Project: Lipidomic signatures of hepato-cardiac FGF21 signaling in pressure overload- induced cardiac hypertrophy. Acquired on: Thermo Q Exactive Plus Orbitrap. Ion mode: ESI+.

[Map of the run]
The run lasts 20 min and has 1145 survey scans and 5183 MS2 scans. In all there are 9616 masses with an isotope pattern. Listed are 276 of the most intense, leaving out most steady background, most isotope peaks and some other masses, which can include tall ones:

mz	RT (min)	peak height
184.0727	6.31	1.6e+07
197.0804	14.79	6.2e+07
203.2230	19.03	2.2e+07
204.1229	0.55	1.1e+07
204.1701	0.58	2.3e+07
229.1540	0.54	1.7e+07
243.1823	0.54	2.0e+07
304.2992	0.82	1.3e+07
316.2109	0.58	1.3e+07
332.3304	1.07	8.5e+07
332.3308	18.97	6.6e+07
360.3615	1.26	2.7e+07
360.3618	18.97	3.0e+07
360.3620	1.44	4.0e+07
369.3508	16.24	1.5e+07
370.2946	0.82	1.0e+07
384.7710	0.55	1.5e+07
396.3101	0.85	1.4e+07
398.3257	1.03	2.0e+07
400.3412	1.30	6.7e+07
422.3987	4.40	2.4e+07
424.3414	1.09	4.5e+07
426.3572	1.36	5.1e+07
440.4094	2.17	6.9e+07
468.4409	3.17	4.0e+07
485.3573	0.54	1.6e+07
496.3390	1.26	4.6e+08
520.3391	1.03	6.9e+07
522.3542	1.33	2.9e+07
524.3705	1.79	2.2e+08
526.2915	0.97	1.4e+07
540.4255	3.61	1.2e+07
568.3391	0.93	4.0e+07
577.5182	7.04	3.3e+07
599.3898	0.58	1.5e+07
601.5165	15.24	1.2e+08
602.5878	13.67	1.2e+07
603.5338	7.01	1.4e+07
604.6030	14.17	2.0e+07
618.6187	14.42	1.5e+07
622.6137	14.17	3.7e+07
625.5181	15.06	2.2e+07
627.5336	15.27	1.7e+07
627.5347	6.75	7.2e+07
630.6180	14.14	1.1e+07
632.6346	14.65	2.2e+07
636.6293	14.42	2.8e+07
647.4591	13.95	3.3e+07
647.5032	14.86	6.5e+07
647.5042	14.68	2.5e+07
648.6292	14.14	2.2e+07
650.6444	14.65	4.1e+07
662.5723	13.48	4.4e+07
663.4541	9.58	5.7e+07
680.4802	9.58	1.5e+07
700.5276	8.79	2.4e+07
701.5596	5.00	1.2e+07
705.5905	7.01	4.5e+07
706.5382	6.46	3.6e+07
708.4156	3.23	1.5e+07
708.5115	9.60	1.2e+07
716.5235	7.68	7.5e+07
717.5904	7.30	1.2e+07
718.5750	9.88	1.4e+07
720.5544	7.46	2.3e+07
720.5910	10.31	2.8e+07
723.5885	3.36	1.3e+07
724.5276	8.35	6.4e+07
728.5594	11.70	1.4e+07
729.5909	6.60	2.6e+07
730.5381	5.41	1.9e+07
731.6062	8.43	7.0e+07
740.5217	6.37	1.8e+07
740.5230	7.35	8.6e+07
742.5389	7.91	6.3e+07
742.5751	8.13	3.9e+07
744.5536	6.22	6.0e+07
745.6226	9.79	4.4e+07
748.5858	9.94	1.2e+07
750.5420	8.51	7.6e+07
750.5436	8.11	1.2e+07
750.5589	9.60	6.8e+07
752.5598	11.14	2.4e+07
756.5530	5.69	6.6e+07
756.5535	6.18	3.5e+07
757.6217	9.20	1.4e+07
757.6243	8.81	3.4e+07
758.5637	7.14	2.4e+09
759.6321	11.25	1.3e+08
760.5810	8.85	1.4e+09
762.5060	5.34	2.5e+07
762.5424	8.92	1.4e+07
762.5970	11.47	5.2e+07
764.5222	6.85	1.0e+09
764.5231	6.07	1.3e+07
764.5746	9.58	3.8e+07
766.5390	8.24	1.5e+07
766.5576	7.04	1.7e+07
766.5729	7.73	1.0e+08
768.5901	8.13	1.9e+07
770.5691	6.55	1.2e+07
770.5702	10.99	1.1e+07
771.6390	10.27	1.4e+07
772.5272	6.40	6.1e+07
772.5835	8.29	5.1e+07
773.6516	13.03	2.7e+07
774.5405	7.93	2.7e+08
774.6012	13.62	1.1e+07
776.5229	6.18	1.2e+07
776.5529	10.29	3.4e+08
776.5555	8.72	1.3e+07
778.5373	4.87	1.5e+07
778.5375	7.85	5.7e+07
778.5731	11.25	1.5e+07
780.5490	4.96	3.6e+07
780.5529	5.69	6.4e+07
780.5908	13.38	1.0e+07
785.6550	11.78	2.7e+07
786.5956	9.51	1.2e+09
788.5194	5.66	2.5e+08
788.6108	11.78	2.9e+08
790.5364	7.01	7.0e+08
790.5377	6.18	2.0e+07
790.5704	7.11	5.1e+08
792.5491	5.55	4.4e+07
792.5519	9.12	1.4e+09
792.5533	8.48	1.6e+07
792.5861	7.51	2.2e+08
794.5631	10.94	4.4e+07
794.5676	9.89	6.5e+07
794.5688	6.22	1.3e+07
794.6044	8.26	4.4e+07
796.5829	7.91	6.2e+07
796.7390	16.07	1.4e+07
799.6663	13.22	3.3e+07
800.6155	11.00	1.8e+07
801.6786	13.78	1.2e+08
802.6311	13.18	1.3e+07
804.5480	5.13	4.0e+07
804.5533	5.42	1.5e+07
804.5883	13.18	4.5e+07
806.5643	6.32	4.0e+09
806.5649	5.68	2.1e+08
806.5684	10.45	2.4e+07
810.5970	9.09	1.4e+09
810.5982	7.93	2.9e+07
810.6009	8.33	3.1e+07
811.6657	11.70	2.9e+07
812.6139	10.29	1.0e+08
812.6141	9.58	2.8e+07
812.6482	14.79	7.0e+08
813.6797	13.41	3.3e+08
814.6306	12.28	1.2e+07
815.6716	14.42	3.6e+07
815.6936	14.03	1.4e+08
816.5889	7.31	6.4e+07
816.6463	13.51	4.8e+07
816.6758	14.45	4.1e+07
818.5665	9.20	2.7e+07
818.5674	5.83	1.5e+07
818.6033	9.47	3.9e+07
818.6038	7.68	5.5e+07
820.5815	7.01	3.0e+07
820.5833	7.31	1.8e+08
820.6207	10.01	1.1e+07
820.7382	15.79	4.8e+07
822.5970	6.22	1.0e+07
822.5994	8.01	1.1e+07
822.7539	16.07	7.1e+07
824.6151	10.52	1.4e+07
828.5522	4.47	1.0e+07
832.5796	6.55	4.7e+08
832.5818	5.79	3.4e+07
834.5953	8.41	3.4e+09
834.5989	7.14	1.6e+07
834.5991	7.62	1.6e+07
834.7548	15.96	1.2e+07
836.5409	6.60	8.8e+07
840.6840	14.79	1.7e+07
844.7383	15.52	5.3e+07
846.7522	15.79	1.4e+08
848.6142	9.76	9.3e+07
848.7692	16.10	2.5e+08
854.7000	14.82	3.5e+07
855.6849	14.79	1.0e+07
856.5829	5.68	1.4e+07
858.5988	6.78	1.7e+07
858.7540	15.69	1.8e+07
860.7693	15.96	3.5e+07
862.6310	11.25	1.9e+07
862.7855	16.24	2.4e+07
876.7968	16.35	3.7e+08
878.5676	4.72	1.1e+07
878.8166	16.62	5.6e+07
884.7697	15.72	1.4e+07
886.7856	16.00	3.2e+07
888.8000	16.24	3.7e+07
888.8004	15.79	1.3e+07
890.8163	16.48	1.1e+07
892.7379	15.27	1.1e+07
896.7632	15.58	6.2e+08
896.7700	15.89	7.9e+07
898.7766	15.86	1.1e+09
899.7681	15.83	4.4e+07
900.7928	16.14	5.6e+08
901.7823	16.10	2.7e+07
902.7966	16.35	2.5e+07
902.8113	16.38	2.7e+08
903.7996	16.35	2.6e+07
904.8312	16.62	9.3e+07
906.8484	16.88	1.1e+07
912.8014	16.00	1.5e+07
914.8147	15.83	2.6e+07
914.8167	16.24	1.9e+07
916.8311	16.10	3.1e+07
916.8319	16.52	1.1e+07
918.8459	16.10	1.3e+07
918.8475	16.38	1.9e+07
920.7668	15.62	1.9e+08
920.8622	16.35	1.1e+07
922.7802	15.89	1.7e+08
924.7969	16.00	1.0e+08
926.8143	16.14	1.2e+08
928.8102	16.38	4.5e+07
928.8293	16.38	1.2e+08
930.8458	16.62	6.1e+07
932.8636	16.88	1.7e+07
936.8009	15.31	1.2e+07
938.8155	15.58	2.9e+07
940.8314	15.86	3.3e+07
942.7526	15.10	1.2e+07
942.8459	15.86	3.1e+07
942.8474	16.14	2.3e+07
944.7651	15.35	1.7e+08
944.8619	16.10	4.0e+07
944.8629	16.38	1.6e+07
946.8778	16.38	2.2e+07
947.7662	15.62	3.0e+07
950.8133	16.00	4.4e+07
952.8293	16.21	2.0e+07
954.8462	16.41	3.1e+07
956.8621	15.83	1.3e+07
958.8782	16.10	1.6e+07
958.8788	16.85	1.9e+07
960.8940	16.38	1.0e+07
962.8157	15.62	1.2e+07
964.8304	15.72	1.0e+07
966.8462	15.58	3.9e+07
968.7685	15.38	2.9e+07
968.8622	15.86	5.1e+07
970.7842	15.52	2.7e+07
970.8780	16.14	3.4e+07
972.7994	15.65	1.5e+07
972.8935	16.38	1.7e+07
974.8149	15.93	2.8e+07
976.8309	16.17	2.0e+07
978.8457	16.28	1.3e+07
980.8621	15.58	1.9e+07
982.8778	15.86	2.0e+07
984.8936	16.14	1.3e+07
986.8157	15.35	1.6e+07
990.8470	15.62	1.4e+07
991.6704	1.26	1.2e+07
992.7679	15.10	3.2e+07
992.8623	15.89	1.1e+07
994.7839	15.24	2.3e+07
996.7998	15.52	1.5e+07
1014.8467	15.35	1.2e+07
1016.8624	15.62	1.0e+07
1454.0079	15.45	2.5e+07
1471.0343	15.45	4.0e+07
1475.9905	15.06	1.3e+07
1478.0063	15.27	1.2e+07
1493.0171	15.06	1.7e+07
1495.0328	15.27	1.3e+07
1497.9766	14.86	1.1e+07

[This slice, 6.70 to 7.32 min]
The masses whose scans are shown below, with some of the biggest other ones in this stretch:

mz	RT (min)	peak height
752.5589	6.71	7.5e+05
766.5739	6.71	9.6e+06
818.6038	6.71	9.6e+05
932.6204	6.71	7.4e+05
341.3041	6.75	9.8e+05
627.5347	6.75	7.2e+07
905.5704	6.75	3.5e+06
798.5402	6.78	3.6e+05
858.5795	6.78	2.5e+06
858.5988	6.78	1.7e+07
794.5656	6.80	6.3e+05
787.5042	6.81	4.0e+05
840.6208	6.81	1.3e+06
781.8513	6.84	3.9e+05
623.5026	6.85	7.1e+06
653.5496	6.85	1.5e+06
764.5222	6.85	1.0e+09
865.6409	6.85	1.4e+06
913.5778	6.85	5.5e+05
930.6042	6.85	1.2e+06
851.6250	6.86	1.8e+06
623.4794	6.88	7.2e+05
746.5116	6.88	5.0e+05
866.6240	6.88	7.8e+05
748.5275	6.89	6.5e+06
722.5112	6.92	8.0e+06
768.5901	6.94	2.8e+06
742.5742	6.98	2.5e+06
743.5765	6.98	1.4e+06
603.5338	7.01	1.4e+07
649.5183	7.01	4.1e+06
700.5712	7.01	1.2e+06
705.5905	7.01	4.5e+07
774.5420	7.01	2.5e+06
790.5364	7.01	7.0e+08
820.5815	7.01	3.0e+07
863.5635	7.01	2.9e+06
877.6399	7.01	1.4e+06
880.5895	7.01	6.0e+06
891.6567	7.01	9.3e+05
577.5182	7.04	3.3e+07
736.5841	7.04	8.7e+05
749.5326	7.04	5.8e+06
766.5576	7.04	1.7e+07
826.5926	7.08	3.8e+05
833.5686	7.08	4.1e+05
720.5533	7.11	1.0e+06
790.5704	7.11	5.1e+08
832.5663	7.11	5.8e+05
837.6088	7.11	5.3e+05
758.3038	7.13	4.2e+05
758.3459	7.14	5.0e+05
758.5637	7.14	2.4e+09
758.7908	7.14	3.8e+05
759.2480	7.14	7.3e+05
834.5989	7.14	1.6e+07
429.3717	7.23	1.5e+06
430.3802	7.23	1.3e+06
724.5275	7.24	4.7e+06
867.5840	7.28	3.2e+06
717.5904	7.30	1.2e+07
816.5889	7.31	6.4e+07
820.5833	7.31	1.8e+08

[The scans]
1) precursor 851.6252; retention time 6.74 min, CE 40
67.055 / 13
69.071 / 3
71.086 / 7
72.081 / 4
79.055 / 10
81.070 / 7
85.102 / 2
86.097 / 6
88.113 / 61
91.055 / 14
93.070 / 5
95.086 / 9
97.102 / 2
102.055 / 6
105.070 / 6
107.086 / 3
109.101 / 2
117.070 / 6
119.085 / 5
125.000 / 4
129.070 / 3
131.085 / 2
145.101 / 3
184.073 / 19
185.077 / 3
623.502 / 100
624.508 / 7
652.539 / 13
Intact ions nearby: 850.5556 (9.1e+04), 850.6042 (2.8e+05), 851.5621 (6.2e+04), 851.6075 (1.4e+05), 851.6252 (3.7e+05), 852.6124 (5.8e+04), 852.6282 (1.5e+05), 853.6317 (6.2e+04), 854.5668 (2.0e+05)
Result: A weak lead: PC 40:6, C48H84NO8P, [M+NH4]+. Another ion of the same compound would help confirm this.
Peak assignments:
  119.085 C9H11+
  117.070 C9H9+
  105.070 C8H9+
  102.055 C4H8NO2+
  95.086 C7H11+
  93.070 C7H9+
  91.055 C7H7+
  88.113 C5H14N+
  86.097 C5H12N+
  81.070 C6H9+
  79.055 C6H7+
  71.086 C5H11+
  67.055 C5H7+

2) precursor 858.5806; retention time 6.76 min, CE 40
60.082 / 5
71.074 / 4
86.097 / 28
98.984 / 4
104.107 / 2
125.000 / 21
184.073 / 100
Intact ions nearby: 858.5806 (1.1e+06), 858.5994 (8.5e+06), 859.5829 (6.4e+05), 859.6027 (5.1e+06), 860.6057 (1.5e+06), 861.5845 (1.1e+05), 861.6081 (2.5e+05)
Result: Best ion formula, uncertain: C46H85NO11P+. Class: Glycerophospholipids. The spectrum may be mixed.
Peak assignments:
  125.000 C2H6O4P+
  98.984 H4O4P+
  86.097 C5H12N+
  60.082 C3H10N+

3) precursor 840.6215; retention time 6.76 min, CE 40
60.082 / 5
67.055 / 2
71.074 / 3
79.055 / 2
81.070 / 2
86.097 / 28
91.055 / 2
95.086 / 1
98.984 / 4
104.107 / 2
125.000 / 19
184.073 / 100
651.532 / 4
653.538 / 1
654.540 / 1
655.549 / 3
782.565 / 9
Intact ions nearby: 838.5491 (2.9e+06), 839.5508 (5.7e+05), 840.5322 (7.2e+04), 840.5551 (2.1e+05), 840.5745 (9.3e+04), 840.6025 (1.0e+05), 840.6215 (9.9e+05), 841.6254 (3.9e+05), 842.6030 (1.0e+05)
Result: By mass alone: 86.097 C5H12N+, 60.082 C3H10N+.

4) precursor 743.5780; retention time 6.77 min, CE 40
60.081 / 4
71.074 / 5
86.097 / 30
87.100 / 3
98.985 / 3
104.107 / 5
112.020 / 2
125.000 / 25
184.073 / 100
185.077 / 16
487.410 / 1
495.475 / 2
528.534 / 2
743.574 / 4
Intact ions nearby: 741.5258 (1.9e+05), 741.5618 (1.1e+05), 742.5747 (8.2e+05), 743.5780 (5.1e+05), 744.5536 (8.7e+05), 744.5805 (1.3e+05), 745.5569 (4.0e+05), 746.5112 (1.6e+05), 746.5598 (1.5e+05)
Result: Likely the lipid PC O-34:3 (C42H80NO7P, [M+H]+). The selected precursor is its M+1 isotope peak.

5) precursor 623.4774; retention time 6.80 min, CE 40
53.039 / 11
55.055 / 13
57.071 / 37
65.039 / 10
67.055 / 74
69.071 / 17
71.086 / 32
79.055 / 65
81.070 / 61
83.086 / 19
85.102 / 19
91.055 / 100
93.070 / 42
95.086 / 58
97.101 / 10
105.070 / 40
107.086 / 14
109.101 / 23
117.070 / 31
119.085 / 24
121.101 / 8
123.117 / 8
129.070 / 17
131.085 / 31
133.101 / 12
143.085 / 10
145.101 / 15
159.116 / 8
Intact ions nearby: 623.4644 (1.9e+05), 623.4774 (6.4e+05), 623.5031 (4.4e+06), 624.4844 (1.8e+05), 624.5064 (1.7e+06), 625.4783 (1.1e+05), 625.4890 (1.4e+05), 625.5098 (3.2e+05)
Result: Ranked ion formulas (unconfirmed): C39H63N2O4+, score 0.31. By mass alone: 143.085 C11H11+, 133.101 C10H13+, 131.085 C10H11+, 129.070 C10H9+, 123.117 C9H15+, 121.101 C9H13+, 119.085 C9H11+, 117.070 C9H9+, 109.101 C8H13+, 107.086 C8H11+, 105.070 C8H9+, 97.101 C7H13+, 95.086 C7H11+, 93.070 C7H9+, 91.055 C7H7+, 85.102 C6H13+, 83.086 C6H11+, 81.070 C6H9+, 79.055 C6H7+, 71.086 C5H11+, 69.071 C5H9+, 67.055 C5H7+, 65.039 C5H5+, 57.071 C4H9+, 55.055 C4H7+, 53.039 C4H5+. Often a marker: 91.055 (benzyl or tropylium); isomers are possible. The spectrum may be mixed.

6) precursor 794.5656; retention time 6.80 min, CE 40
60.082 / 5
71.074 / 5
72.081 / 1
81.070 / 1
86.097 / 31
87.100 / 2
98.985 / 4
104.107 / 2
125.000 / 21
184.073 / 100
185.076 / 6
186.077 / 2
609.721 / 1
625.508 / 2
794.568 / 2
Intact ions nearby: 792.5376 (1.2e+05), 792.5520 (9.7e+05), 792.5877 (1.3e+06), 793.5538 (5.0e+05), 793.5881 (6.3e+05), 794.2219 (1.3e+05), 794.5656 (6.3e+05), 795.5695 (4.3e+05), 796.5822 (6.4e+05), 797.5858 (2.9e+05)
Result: Best ion formula, uncertain: C45H81NO8P+.
Peak assignments:
  794.568 C45H81NO8P+ (precursor)
  125.000 C2H6O4P+
  86.097 C5H12N+
  60.082 C3H10N+

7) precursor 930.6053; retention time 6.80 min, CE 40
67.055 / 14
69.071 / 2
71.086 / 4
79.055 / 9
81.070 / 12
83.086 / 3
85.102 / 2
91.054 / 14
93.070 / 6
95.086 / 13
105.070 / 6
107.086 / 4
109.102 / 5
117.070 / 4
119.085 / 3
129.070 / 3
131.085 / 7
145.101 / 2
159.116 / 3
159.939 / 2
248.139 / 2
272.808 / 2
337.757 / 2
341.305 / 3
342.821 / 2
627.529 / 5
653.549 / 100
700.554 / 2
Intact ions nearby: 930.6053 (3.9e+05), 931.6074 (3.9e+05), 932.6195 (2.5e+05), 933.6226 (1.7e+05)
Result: Level 3: PI 40:5 | C49H85O13P | [M+NH4]+. Sum composition; the individual chains are not resolved.
Peak assignments:
  131.085 C10H11+
  117.070 C9H9+
  109.102 C8H13+
  105.070 C8H9+
  95.086 C7H11+
  93.070 C7H9+
  91.054 C7H7+
  81.070 C6H9+
  79.055 C6H7+
  67.055 C5H7+

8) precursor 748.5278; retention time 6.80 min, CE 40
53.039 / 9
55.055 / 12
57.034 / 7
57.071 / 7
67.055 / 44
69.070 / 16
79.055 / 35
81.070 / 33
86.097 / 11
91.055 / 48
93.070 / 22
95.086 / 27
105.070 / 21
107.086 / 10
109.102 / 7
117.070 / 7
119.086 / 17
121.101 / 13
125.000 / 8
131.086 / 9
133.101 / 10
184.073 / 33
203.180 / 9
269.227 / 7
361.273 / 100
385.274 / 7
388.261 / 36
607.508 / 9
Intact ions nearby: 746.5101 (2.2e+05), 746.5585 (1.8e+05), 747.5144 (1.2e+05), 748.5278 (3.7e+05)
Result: Ion formula C43H75NO7P+; adduct and structure open. Class: Glycerophospholipids.
Peak assignments:
  388.261 C20H39NO4P+
  361.273 C23H37O3+
  269.227 C20H29+
  203.180 C15H23+
  133.101 C10H13+
  131.086 C10H11+
  125.000 C2H6O4P+
  121.101 C9H13+
  119.086 C9H11+
  117.070 C9H9+
  109.102 C8H13+
  107.086 C8H11+
  105.070 C8H9+
  95.086 C7H11+
  93.070 C7H9+
  91.055 C7H7+
  86.097 C5H12N+
  81.070 C6H9+
  79.055 C6H7+
  69.070 C5H9+
  67.055 C5H7+
  57.071 C4H9+
  57.034 C3H5O+
  55.055 C4H7+
  53.039 C4H5+

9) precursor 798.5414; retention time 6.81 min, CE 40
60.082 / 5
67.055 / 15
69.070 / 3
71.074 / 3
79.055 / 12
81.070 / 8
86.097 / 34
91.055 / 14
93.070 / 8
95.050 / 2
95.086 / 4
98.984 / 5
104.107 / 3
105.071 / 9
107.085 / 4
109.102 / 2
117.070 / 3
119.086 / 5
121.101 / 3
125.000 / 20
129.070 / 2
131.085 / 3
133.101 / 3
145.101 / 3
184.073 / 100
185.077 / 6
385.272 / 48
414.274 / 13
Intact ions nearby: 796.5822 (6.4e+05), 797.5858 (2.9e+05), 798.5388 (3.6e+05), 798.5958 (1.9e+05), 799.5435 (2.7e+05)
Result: By mass alone: 105.071 C8H9+, 93.070 C7H9+, 91.055 C7H7+, 86.097 C5H12N+, 81.070 C6H9+, 79.055 C6H7+, 67.055 C5H7+.

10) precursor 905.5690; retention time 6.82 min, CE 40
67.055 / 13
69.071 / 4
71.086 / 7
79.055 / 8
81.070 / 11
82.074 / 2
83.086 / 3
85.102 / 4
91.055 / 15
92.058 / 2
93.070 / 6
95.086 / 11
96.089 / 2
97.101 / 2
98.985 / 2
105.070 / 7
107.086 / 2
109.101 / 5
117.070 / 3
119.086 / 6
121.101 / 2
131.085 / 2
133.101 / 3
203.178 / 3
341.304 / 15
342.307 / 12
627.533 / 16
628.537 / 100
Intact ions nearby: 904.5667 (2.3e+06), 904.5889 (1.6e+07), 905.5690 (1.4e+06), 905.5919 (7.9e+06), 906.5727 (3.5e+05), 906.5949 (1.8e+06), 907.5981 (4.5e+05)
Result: By mass alone: 119.086 C9H11+, 105.070 C8H9+, 95.086 C7H11+, 93.070 C7H9+, 91.055 C7H7+, 81.070 C6H9+, 79.055 C6H7+, 71.086 C5H11+, 67.055 C5H7+. The spectrum may be mixed.

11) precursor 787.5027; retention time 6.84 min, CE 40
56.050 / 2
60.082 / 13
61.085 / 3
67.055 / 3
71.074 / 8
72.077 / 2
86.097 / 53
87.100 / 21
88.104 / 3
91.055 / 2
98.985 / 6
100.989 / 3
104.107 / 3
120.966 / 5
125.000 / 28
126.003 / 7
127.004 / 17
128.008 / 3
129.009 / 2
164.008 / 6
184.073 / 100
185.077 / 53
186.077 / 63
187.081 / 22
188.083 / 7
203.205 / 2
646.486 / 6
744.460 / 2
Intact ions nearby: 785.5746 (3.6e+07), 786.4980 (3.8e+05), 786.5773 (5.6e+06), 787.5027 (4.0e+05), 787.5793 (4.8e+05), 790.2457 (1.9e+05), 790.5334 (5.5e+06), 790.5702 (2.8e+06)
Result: Best ion formula, uncertain: C43H74NNaO8P+. The selected precursor is its M+1 isotope peak. The spectrum may be mixed.

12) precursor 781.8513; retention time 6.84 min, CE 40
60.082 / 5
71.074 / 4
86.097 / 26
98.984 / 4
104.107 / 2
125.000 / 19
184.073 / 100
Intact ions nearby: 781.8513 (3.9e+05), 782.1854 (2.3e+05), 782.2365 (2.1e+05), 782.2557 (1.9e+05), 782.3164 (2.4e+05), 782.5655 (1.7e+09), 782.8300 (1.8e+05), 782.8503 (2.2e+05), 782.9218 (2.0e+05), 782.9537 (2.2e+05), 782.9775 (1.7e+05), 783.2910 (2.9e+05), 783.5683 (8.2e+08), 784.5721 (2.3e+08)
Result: By mass alone: 86.097 C5H12N+, 60.082 C3H10N+. The spectrum may be mixed.

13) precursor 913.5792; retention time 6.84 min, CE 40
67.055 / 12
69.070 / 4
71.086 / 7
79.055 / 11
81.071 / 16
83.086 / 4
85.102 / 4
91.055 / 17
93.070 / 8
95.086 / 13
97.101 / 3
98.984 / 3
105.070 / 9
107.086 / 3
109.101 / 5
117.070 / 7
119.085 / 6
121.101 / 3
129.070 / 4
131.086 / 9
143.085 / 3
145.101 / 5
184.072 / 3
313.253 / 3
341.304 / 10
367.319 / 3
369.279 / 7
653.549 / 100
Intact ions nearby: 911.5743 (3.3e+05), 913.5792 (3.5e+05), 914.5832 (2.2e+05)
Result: Appears at about the same time as scan 7, and the two masses fit one molecule, C49H85O13P, as [M+NH4]+ there and [M+H]+ here. Lipid PI 40:5 (C49H85O13P, [M+H]+); chains and positions are not fixed.
Peak assignments:
  341.304 C21H41O3+
  145.101 C11H13+
  131.086 C10H11+
  119.085 C9H11+
  117.070 C9H9+
  109.101 C8H13+
  105.070 C8H9+
  95.086 C7H11+
  93.070 C7H9+
  91.055 C7H7+
  81.071 C6H9+
  79.055 C6H7+
  71.086 C5H11+
  69.070 C5H9+
  67.055 C5H7+

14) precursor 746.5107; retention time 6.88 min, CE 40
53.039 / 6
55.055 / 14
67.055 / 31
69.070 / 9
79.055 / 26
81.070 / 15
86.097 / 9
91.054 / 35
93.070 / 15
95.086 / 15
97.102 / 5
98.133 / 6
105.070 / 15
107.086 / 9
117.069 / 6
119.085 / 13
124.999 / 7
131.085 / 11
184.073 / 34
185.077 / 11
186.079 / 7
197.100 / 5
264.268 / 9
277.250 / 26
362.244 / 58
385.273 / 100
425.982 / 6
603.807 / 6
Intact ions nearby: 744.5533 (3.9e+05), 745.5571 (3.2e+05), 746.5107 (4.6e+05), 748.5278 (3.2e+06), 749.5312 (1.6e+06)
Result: Ion C43H73NO7P+, likely [M+H]+ of C43H72NO7P; structure open. Class: Glycerophospholipids.
Peak assignments:
  362.244 C22H34O4+•
  264.268 C18H34N+
  131.085 C10H11+
  124.999 C2H6O4P+
  119.085 C9H11+
  117.069 C9H9+
  107.086 C8H11+
  105.070 C8H9+
  97.102 C7H13+
  95.086 C7H11+
  93.070 C7H9+
  91.054 C7H7+
  86.097 C5H12N+
  81.070 C6H9+
  79.055 C6H7+
  69.070 C5H9+
  67.055 C5H7+
  55.055 C4H7+
  53.039 C4H5+

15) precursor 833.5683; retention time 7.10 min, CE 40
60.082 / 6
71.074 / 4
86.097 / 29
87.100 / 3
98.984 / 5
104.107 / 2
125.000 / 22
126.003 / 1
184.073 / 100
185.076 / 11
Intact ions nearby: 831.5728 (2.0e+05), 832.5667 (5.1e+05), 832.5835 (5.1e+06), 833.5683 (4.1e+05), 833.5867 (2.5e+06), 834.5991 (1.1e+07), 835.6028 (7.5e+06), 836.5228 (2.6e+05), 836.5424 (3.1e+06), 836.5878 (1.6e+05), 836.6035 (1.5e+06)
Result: Best ion formula, uncertain: C44H83NO11P+. Class: Glycerophospholipids. The selected precursor is its M+1 isotope peak. The spectrum may be mixed.

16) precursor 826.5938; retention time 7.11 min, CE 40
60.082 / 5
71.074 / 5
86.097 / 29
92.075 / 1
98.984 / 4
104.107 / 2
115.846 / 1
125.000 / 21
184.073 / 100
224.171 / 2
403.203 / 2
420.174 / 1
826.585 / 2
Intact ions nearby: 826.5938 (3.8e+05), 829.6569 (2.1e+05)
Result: Ion C46H85NO9P+, likely [M+H]+ of C46H84NO9P; structure open. Class: Glycerophospholipids.
Peak assignments:
  125.000 C2H6O4P+
  86.097 C5H12N+
  60.082 C3H10N+

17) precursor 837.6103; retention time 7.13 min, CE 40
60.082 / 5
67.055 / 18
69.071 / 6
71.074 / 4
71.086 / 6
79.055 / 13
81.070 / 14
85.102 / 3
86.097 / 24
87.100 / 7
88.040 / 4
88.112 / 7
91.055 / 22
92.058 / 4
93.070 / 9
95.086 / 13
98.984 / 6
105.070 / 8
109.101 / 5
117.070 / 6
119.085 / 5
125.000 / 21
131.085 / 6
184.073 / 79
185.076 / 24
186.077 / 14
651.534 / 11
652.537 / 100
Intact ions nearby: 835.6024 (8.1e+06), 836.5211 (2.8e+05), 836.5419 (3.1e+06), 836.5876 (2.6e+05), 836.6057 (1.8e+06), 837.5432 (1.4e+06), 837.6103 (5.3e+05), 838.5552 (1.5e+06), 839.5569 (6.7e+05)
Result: Best ion formula, uncertain: C47H86N2O8P+. The spectrum may be mixed.
Peak assignments:
  131.085 C10H11+
  125.000 C2H6O4P+
  119.085 C9H11+
  117.070 C9H9+
  109.101 C8H13+
  105.070 C8H9+
  98.984 H4O4P+
  95.086 C7H11+
  93.070 C7H9+
  91.055 C7H7+
  88.112 C5H14N+
  88.040 C3H6NO2+
  86.097 C5H12N+
  81.070 C6H9+
  79.055 C6H7+
  71.086 C5H11+
  69.071 C5H9+
  67.055 C5H7+
  60.082 C3H10N+

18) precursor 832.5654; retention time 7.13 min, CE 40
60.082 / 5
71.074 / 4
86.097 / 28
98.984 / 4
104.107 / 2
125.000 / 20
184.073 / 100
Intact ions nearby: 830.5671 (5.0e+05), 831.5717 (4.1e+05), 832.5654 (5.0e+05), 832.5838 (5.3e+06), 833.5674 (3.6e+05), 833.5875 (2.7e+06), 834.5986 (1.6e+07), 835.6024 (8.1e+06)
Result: Best ion formula, uncertain: C44H83NO11P+. Class: Glycerophospholipids. The spectrum may be mixed.
Peak assignments:
  125.000 C2H6O4P+
  86.097 C5H12N+
  60.082 C3H10N+

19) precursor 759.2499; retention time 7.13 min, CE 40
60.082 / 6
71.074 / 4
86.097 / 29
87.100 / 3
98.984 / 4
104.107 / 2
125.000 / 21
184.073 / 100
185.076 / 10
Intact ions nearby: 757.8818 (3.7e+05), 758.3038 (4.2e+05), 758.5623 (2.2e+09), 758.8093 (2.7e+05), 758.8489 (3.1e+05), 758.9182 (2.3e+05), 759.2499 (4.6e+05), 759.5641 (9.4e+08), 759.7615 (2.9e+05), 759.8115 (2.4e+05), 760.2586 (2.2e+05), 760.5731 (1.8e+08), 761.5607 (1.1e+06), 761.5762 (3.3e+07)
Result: By mass alone: 86.097 C5H12N+, 60.082 C3H10N+. The spectrum may be mixed.

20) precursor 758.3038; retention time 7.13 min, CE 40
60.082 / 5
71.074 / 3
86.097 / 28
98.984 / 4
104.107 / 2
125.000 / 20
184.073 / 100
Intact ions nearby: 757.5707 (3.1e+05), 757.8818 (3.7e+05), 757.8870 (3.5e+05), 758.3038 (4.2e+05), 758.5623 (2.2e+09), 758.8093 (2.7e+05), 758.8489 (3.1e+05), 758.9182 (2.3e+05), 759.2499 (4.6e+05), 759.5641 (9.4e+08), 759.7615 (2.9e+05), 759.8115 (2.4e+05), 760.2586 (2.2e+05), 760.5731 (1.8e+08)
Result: By mass alone: 86.097 C5H12N+, 60.082 C3H10N+. The spectrum may be mixed.

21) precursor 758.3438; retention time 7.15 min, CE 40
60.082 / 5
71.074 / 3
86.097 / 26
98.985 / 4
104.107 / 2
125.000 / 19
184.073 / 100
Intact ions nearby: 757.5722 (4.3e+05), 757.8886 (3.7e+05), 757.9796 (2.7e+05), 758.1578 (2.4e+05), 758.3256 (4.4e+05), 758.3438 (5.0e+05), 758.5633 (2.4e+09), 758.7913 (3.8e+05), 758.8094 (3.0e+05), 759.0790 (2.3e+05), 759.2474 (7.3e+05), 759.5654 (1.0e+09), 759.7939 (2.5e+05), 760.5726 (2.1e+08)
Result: By mass alone: 86.097 C5H12N+, 60.082 C3H10N+. The spectrum may be mixed.

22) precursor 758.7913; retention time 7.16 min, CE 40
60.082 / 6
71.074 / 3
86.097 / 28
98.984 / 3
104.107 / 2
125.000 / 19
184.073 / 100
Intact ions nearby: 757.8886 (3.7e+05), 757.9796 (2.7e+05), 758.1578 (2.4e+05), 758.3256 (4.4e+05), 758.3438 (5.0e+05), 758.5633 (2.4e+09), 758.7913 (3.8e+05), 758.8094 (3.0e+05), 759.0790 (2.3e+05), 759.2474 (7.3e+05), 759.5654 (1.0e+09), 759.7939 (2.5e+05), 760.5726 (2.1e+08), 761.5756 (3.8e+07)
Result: By mass alone: 86.097 C5H12N+, 60.082 C3H10N+. The spectrum may be mixed.

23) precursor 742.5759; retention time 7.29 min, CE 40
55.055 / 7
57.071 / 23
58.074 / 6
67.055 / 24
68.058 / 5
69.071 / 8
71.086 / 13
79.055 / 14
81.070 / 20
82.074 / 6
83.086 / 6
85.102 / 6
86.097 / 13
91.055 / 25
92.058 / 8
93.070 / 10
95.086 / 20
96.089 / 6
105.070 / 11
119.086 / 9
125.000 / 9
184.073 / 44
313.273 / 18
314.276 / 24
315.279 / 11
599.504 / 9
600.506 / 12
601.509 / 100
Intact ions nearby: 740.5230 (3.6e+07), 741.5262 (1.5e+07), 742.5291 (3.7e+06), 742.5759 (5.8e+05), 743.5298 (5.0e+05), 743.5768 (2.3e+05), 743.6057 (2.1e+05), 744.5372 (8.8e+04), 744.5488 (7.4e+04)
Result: Likely the lipid PC O-34:3 (C42H80NO7P, [M+H]+). This scan alone may not settle the call. The spectrum may be mixed.
Peak assignments:
  599.504 C39H67O4+
  313.273 C19H37O3+
  125.000 C2H6O4P+
  119.086 C9H11+
  105.070 C8H9+
  95.086 C7H11+
  93.070 C7H9+
  91.055 C7H7+
  86.097 C5H12N+
  85.102 C6H13+
  83.086 C6H11+
  81.070 C6H9+
  79.055 C6H7+
  71.086 C5H11+
  69.071 C5H9+
  67.055 C5H7+
  57.071 C4H9+
  55.055 C4H7+

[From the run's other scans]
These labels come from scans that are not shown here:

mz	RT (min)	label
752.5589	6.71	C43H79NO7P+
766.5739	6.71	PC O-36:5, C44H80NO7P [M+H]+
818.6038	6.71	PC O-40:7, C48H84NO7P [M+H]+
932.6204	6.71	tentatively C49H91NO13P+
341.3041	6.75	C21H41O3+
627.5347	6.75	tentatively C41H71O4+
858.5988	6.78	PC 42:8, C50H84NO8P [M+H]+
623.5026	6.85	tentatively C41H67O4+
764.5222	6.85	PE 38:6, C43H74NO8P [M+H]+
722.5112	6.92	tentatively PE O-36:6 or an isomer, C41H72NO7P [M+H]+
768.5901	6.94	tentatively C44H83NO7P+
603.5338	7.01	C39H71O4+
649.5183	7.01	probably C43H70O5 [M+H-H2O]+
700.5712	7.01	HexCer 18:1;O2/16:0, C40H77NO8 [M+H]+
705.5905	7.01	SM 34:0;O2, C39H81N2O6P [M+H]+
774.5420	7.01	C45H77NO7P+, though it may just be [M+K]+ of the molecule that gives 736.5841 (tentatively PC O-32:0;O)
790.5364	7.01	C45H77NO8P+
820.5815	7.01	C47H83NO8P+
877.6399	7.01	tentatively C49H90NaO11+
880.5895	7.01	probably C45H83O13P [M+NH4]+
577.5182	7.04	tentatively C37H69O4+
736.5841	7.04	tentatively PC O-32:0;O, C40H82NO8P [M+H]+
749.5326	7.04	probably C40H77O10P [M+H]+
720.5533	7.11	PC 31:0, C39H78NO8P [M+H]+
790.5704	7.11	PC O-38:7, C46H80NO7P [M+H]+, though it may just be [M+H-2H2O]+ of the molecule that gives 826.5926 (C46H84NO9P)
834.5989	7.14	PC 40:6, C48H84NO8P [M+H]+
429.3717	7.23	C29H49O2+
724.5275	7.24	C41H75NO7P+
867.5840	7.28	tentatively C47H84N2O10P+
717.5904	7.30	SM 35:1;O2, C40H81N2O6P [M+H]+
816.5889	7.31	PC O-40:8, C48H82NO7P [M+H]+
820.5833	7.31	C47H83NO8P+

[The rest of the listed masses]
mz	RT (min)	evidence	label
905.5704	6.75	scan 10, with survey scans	probably an isotope peak of 904.5676
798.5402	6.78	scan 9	no label
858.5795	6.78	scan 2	tentatively C46H85NO11P+ (the spectrum may be mixed)
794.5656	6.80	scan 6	tentatively C45H81NO8P+
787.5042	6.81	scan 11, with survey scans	probably an isotope peak of 786.5017
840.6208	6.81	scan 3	no label
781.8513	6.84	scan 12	no label
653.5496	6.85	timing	probably an in-source fragment of the molecule that gives 930.6042 (PI 40:5)
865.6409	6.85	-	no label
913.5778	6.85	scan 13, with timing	probably [M+H]+ of the molecule that gives 930.6042 (PI 40:5)
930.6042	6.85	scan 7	PI 40:5, C49H85O13P [M+NH4]+
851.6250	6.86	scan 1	tentatively PC 40:6, C48H84NO8P [M+NH4]+
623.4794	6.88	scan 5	no label
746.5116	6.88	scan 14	probably C43H72NO7P [M+H]+
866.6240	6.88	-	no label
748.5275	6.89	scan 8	C43H75NO7P+
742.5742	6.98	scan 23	likely PC O-34:3, C42H80NO7P [M+H]+ (the spectrum may be mixed)
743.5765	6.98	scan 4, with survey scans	probably an isotope peak of 742.5742
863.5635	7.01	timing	probably [M+H]+ of the molecule that gives 880.5895 (C45H83O13P)
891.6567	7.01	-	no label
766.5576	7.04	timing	probably [M+NH4]+ of the molecule that gives 749.5326 (C40H77O10P)
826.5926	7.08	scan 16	probably C46H84NO9P [M+H]+
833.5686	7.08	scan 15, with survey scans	probably an isotope peak of 830.5676
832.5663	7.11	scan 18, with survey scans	probably an isotope peak of 830.5676, and not the ion that its scan alone suggests
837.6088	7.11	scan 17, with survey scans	probably an isotope peak of 834.5989, and not the ion that its scan alone suggests
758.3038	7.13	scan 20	no label
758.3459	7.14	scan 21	no label
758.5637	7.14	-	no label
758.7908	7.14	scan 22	no label
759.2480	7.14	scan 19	no label
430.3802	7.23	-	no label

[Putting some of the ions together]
- At 6.85 min, 3 masses probably come from one molecule, PI 40:5 (C49H85O13P): 930.6042 [M+NH4]+, 913.5778 [M+H]+ and 653.5496 fragment.
- At 7.01 min, 2 masses probably come from one molecule, C45H83O13P: 880.5895 [M+NH4]+ and 863.5635 [M+H]+.
- At 7.04 min, 2 masses probably come from one molecule, C40H77O10P: 749.5326 [M+H]+ and 766.5576 [M+NH4]+.